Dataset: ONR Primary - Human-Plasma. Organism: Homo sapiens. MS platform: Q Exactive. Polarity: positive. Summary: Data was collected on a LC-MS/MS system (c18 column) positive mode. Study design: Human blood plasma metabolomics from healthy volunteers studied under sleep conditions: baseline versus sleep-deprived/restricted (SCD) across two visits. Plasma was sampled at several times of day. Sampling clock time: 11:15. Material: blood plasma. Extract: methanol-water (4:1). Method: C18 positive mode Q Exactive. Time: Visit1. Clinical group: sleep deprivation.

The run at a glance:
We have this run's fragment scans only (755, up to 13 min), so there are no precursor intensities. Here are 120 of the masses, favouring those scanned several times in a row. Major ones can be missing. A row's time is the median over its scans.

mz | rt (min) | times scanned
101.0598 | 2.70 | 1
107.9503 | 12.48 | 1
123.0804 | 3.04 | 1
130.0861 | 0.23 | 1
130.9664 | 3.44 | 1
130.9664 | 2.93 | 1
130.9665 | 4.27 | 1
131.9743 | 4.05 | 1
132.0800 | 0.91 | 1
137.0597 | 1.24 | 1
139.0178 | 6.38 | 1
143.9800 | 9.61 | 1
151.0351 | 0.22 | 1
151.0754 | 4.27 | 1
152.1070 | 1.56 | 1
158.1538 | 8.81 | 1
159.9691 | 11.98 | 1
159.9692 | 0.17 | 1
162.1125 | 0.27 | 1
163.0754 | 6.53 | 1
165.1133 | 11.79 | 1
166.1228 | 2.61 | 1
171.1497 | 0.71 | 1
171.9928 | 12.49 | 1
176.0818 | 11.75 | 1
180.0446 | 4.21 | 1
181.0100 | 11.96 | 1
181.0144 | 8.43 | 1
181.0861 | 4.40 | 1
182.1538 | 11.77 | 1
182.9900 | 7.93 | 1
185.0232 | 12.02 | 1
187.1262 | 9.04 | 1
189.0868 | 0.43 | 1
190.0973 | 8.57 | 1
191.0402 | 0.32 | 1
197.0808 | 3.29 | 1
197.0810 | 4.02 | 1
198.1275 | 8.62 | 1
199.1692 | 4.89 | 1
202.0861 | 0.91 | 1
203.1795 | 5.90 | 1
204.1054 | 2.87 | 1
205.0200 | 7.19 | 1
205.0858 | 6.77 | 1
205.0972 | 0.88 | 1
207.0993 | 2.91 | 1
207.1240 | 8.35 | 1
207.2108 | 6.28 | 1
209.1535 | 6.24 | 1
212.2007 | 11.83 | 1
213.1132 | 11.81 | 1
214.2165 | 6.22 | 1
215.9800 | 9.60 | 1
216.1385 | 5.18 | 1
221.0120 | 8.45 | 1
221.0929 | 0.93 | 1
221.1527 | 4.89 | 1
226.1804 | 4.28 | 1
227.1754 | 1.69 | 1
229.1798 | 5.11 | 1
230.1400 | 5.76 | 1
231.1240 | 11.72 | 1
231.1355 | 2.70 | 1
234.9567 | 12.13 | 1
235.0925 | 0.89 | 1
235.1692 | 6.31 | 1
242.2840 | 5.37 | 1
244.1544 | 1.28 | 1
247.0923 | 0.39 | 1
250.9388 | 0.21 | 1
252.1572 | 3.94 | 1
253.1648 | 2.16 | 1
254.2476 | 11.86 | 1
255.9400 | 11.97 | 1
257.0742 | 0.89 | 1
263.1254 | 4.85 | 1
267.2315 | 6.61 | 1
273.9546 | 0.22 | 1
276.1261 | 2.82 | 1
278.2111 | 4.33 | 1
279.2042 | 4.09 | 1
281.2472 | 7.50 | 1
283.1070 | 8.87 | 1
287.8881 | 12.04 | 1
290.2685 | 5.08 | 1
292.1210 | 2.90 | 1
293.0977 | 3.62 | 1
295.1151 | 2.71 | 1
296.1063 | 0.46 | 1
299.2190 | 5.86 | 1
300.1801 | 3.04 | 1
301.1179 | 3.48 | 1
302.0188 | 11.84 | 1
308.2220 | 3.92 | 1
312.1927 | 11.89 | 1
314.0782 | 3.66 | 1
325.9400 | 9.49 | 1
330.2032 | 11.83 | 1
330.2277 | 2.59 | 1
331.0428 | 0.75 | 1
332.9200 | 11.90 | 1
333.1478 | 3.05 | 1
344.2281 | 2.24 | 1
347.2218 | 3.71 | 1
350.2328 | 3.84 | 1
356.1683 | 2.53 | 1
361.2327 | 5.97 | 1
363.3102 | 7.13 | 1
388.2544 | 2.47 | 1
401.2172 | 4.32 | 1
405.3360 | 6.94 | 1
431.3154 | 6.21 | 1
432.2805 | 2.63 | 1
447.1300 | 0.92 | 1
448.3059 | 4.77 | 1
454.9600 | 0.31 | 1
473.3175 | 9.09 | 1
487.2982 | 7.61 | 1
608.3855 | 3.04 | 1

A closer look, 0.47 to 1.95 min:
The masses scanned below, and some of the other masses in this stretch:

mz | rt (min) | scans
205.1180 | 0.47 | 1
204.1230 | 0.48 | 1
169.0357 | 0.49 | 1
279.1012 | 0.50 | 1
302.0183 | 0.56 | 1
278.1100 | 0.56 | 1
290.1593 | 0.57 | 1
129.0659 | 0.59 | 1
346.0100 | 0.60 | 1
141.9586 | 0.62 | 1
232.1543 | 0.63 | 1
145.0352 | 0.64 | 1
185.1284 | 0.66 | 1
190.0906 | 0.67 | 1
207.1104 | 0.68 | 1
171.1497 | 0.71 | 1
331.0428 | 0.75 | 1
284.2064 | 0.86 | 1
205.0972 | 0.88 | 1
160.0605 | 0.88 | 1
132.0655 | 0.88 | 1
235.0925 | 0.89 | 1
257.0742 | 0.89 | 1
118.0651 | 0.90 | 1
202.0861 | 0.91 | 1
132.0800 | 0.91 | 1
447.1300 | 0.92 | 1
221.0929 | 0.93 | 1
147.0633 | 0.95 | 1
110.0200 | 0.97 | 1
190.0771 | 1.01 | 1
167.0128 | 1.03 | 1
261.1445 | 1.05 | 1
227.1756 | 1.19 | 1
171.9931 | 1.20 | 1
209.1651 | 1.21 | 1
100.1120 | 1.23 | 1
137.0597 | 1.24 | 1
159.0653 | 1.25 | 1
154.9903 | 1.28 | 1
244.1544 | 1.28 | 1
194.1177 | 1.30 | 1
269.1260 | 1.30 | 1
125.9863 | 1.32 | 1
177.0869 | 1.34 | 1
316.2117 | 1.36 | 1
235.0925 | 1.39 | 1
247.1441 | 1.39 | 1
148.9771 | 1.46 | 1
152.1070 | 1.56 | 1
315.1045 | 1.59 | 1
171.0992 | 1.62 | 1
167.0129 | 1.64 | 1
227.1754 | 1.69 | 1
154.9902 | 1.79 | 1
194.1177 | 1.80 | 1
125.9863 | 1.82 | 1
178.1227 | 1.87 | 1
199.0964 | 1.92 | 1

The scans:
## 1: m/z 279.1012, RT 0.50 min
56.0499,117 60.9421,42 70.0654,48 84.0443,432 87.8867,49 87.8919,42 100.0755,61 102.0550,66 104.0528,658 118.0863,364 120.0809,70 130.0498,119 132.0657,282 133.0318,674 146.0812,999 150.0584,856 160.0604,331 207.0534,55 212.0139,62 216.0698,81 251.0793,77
Likely gamma-Glutamylmethionine, CSCCC(NC(=O)CCC(N)C(=O)O)C(=O)O or a close isomer (C10H18N2O5S, [M+H]+). Estimated probability 0.85. Likely class: Carboxylic acids and derivatives.
Fragment ions: 56.0499 C3H6N+ | 70.0654 C4H8N+ | 84.0443 C4H6NO+ loss of C6H13NO4S | 100.0755 C5H10NO+ loss of C5H9NO4S | 102.0550 C4H8NO2+ loss of C6H11NO3S | 104.0528 C4H10NS+ loss of C6H9NO5 | 118.0863 C5H12NO2+ loss of C5H7NO3S | 120.0809 C8H10N+ | 130.0498 C5H8NO3+ loss of C5H11NO2S | 132.0657 C5H10NO3+ loss of C5H9NO2S | 133.0318 C5H9O2S+ loss of C5H10N2O3 | 146.0812 C6H12NO3+ loss of C4H7NO2S | 150.0584 C5H12NO2S+ loss of C5H7NO3 | 160.0604 C6H10NO4+ loss of C4H9NOS
Candidates for C10H18N2O5S [M+H]+, with the chance of each: gamma-Glutamylmethionine, CSCCC(NC(=O)CCC(N)C(=O)O)C(=O)O 0.33 | none of these 0.67

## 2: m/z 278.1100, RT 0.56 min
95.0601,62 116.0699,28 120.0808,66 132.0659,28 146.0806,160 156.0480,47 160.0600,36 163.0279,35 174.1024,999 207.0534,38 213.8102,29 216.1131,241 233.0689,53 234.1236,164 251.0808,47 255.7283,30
Fragments with one fitting formula: 120.0808 C8H10N+, 95.0601 C5H7N2+. Formula: undetermined. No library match.

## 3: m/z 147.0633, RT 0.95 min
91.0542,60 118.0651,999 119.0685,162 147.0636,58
Formula: undetermined. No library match.

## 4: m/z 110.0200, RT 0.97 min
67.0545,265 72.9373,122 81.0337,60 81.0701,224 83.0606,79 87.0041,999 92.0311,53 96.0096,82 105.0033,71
Reads as inorganic or metal-containing ion. This scan alone may not settle the call. Estimated probability 0.90.

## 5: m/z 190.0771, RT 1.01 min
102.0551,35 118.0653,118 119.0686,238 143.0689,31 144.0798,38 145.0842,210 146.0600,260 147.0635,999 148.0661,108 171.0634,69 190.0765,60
Reads as siloxane background ion. Estimated probability 0.95.

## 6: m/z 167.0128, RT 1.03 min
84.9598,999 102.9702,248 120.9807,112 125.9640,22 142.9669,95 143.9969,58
Reads as calcium adduct ion (CaC5H7N2O2+). Estimated probability 0.86.

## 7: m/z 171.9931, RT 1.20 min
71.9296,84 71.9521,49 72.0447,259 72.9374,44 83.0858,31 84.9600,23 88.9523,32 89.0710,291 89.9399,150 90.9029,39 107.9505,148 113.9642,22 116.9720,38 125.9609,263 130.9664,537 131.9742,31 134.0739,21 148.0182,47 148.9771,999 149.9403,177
Reads as inorganic or metal-containing ion. Estimated probability 0.80.

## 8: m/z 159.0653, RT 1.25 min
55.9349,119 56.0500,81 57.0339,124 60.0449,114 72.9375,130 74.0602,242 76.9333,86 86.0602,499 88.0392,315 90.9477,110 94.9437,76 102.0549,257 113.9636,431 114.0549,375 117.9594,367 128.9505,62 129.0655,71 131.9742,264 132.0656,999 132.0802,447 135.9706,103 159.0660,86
Ion formula probably C7H11O4+. This spectrum alone may not be enough to confirm it. Some main peaks are unassigned, so the spectrum may be mixed.

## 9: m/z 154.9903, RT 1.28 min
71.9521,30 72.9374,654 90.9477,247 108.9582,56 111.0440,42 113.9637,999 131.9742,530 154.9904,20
Reads as inorganic or metal-containing ion. Estimated probability 0.80.

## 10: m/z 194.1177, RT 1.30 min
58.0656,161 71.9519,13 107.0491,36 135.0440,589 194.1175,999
[M]+ of C11H16NO2; a weak lead is (4-carboxyphenyl)methyl-trimethylazanium, C[N+](C)(C)Cc1ccc(C(=O)O)cc1 or something close to it. Estimated probability 0.52.
Fragment ions: 58.0656 C3H8N+ loss of C8H8O2 | 107.0491 C7H7O+ loss of C4H9NO | 135.0440 C8H7O2+ loss of C3H9N | 194.1175 precursor
Candidates for C11H16NO2 [M]+, with the chance of each: (4-carboxyphenyl)methyl-trimethylazanium, C[N+](C)(C)Cc1ccc(C(=O)O)cc1 0.40 | (3-carboxyphenyl)methyl-trimethylazanium, C[N+](C)(C)Cc1cccc(C(=O)O)c1 0.06 | none of these 0.54

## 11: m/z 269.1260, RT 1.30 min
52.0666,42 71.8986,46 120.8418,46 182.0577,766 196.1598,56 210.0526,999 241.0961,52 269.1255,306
Tentatively Hypaphorine, C[N+](C)(C)C(Cc1c[nH]c2ccccc12)C(=O)O (C14H18N2O2, [M+Na]+). This scan alone may not settle the call. Estimated probability 0.57.
Fragment ions: 182.0577 C10H9NNaO+ loss of C4H9NO | 210.0526 C11H9NNaO2+ loss of C3H9N | 269.1255 precursor
Candidates, with the chance of each: Hypaphorine, C[N+](C)(C)C(Cc1c[nH]c2ccccc12)C(=O)O as [M+Na]+ 0.57 | 3-(1H-indol-3-yl)-2-(propylamino)propanoic acid, CCCNC(Cc1c[nH]c2ccccc12)C(=O)O as [M+Na]+ 0.21 | 3-(1H-indol-3-yl)-2-(propan-2-ylamino)propanoic acid, CC(C)NC(Cc1c[nH]c2ccccc12)C(=O)O as [M+Na]+ 0.03 | none of these 0.19

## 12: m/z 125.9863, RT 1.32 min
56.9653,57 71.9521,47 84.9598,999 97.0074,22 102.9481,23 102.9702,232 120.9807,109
Reads as calcium adduct ion (CaC3H4NO2+). Estimated probability 0.65.

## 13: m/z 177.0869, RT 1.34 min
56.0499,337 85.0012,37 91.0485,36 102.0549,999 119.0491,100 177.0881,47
Likely Ethylenediaminediacetic acid, O=C(O)CNCCNCC(=O)O (C6H12N2O4, [M+H]+). Estimated probability 0.71. Likely class: Carboxylic acids and derivatives.
Fragment ions: 56.0499 C3H6N+ loss of C3H7NO4 | 102.0549 C4H8NO2+ (piece *CCNCC(=O)O) | 177.0881 precursor
Candidates for C6H12N2O4 [M+H]+, with the chance of each: Ethylenediaminediacetic acid, O=C(O)CNCCNCC(=O)O 0.71 | 2-[2-aminoethyl(carboxymethyl)amino]acetic acid, NCCN(CC(=O)O)CC(=O)O 0.11 | none of these 0.18

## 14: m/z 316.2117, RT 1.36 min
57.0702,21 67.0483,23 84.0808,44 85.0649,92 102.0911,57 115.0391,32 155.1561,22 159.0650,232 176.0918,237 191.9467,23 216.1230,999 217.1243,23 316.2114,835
Tentatively COC(=O)CCC(=O)OCCN1C(C)(C)CC(O)CC1(C)C (C16H29NO5, [M+H]+). Estimated probability 0.65.
Fragment ions: 84.0808 C5H10N+ | 85.0649 C5H9O+ | 102.0911 C5H12NO+ | 159.0650 C7H11O4+ loss of C9H19NO | 176.0918 C7H14NO4+ loss of C9H16O | 216.1230 C10H18NO4+ loss of C6H12O | 316.2114 precursor
Candidates for C16H29NO5 [M+H]+, with the chance of each: COC(=O)CCC(=O)OCCN1C(C)(C)CC(O)CC1(C)C 0.65 | C=C(CC(=O)OC)OOCCN1C(C)(C)CC(O)CC1(C)C 0.06 | COC(=O)CCC(=O)OCCN1C(C)(C)CCC(O)C1(C)C 0.03 | none of these 0.26

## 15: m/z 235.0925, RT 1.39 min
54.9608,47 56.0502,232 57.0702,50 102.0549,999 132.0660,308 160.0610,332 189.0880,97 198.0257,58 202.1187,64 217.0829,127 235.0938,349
Likely Ethylenediaminetriacetic acid, O=C(O)CNCCN(CC(=O)O)CC(=O)O (C8H14N2O6, [M+H]+). Estimated probability 0.70. Likely class: Carboxylic acids and derivatives.
Fragment ions: 56.0502 C3H6N+ loss of C5H9NO6 | 57.0702 C4H9+ loss of C4H6N2O6 | 102.0549 C4H8NO2+ (piece *CCNCC(=O)O) | 132.0660 C5H10NO3+ loss of C3H5NO3 | 160.0610 C6H10NO4+ (piece *CCN(CC(=O)O)CC(=O)O) | 235.0938 precursor
Candidates for C8H14N2O6 [M+H]+, with the chance of each: Ethylenediaminetriacetic acid, O=C(O)CNCCN(CC(=O)O)CC(=O)O 0.70 | none of these 0.30

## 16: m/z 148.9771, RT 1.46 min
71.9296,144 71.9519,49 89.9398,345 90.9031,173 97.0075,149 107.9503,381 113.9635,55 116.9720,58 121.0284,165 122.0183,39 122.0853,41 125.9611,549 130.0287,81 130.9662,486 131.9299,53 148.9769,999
Reads as inorganic or metal-containing ion. Estimated probability 0.80.

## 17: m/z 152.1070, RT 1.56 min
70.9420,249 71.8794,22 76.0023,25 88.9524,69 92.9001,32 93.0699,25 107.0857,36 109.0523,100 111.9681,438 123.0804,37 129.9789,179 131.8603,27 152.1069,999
Reads as inorganic or metal-containing ion. Estimated probability 0.80.

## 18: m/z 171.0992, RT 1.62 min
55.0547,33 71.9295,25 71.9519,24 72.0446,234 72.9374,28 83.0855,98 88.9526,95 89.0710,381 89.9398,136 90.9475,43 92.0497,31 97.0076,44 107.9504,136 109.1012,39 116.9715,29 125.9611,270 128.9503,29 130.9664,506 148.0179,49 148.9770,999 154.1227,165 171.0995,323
Formula: undetermined. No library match.

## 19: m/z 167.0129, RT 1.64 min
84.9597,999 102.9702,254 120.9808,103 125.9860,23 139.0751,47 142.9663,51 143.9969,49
Reads as inorganic or metal-containing ion. Estimated probability 0.80.

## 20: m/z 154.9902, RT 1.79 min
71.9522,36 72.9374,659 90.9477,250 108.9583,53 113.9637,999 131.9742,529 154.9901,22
Reads as inorganic or metal-containing ion. Estimated probability 0.80.

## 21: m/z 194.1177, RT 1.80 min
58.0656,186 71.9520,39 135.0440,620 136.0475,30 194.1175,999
[M]+ of C11H16NO2; a weak lead is (4-carboxyphenyl)methyl-trimethylazanium, C[N+](C)(C)Cc1ccc(C(=O)O)cc1 or something close to it. Estimated probability 0.52.
Fragment ions: 58.0656 C3H8N+ loss of C8H8O2 | 135.0440 C8H7O2+ loss of C3H9N | 194.1175 precursor
Candidates for C11H16NO2 [M]+, with the chance of each: (4-carboxyphenyl)methyl-trimethylazanium, C[N+](C)(C)Cc1ccc(C(=O)O)cc1 0.39 | (3-carboxyphenyl)methyl-trimethylazanium, C[N+](C)(C)Cc1cccc(C(=O)O)c1 0.06 | none of these 0.55

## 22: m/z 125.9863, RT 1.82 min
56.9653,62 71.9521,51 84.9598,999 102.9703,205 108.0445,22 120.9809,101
Reads as calcium adduct ion (CaC3H4NO2+). Estimated probability 0.65.

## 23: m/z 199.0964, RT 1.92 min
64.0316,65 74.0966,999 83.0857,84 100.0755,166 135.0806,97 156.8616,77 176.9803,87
Ion formula probably C10H15O4+. This spectrum alone may not be enough to confirm it. Some main peaks are unassigned, so the spectrum may be mixed.

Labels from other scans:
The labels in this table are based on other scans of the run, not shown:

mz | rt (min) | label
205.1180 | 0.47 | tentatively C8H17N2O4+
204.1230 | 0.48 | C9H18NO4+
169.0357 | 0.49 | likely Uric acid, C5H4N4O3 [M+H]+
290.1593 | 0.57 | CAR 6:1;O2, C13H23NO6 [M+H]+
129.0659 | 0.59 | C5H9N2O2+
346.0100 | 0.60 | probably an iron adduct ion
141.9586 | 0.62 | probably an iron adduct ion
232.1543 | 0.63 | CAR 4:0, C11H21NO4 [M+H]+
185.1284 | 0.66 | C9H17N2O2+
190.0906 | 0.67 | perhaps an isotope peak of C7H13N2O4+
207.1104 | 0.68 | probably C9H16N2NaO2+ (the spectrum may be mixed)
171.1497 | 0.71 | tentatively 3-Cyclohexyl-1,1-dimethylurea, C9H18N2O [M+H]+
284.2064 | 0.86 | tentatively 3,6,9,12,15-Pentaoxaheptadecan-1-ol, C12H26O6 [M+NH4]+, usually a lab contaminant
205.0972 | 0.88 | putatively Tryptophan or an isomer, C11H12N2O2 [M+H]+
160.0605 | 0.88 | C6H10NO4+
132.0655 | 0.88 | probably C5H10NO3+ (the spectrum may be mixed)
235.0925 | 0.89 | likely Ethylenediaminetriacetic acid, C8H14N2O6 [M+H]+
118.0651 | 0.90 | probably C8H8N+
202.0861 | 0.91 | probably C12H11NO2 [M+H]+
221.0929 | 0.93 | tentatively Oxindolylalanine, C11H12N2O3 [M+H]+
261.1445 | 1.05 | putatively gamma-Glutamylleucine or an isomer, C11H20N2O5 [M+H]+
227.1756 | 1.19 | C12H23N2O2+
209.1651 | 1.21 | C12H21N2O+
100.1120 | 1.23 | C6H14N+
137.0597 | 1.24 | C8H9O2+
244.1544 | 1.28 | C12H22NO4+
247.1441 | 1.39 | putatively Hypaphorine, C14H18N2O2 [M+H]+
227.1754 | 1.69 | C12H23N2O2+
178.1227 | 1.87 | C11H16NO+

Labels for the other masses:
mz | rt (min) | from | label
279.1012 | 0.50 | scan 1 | likely gamma-Glutamylmethionine or an isomer, C10H18N2O5S [M+H]+
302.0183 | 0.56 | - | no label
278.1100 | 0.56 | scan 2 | no label
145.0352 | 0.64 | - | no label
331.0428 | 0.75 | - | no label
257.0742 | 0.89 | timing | probably [M+Na]+ of the molecule that gives 235.0925 (likely Ethylenediaminetriacetic acid)
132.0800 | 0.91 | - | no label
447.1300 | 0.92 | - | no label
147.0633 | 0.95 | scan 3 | no label
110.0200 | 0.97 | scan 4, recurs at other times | probably an inorganic or metal-containing ion (perhaps background, or a peak's tail)
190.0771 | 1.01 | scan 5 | probably a siloxane background ion
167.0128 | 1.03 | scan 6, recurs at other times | probably a calcium adduct ion (perhaps background, or a peak's tail)
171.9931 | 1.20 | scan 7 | probably an inorganic or metal-containing ion
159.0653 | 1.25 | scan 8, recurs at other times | tentatively C7H11O4+ (the spectrum may be mixed) (perhaps background, or a peak's tail)
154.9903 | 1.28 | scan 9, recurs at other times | probably an inorganic or metal-containing ion (perhaps background, or a peak's tail)
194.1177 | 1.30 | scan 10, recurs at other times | tentatively (4-carboxyphenyl)methyl-trimethylazanium or an isomer, C11H16NO2 [M]+, usually a lab contaminant (perhaps background, or a peak's tail)
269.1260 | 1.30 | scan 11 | tentatively Hypaphorine, C14H18N2O2 [M+Na]+
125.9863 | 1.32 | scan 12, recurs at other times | probably a calcium adduct ion (perhaps background, or a peak's tail)
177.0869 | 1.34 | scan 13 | likely Ethylenediaminediacetic acid, C6H12N2O4 [M+H]+
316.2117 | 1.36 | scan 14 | tentatively COC(=O)CCC(=O)OCCN1C(C)(C)CC(O)CC1(C)C, C16H29NO5 [M+H]+, usually a lab contaminant
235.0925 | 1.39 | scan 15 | likely Ethylenediaminetriacetic acid, C8H14N2O6 [M+H]+
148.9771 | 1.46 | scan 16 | probably an inorganic or metal-containing ion
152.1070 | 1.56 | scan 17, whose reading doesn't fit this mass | no label
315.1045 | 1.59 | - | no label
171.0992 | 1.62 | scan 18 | no label
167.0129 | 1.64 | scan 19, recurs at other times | probably an inorganic or metal-containing ion (perhaps background, or a peak's tail)
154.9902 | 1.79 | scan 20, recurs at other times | probably an inorganic or metal-containing ion (perhaps background, or a peak's tail)
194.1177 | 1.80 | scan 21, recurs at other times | tentatively (4-carboxyphenyl)methyl-trimethylazanium or an isomer, C11H16NO2 [M]+, usually a lab contaminant (perhaps background, or a peak's tail)
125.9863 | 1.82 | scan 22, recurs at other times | probably a calcium adduct ion (perhaps background, or a peak's tail)
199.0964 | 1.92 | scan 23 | tentatively C10H15O4+ (the spectrum may be mixed)

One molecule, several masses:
- At 0.89 min, 2 masses probably come from one molecule, likely Ethylenediaminetriacetic acid (C8H14N2O6): 235.0925 [M+H]+ and 257.0742 [M+Na]+.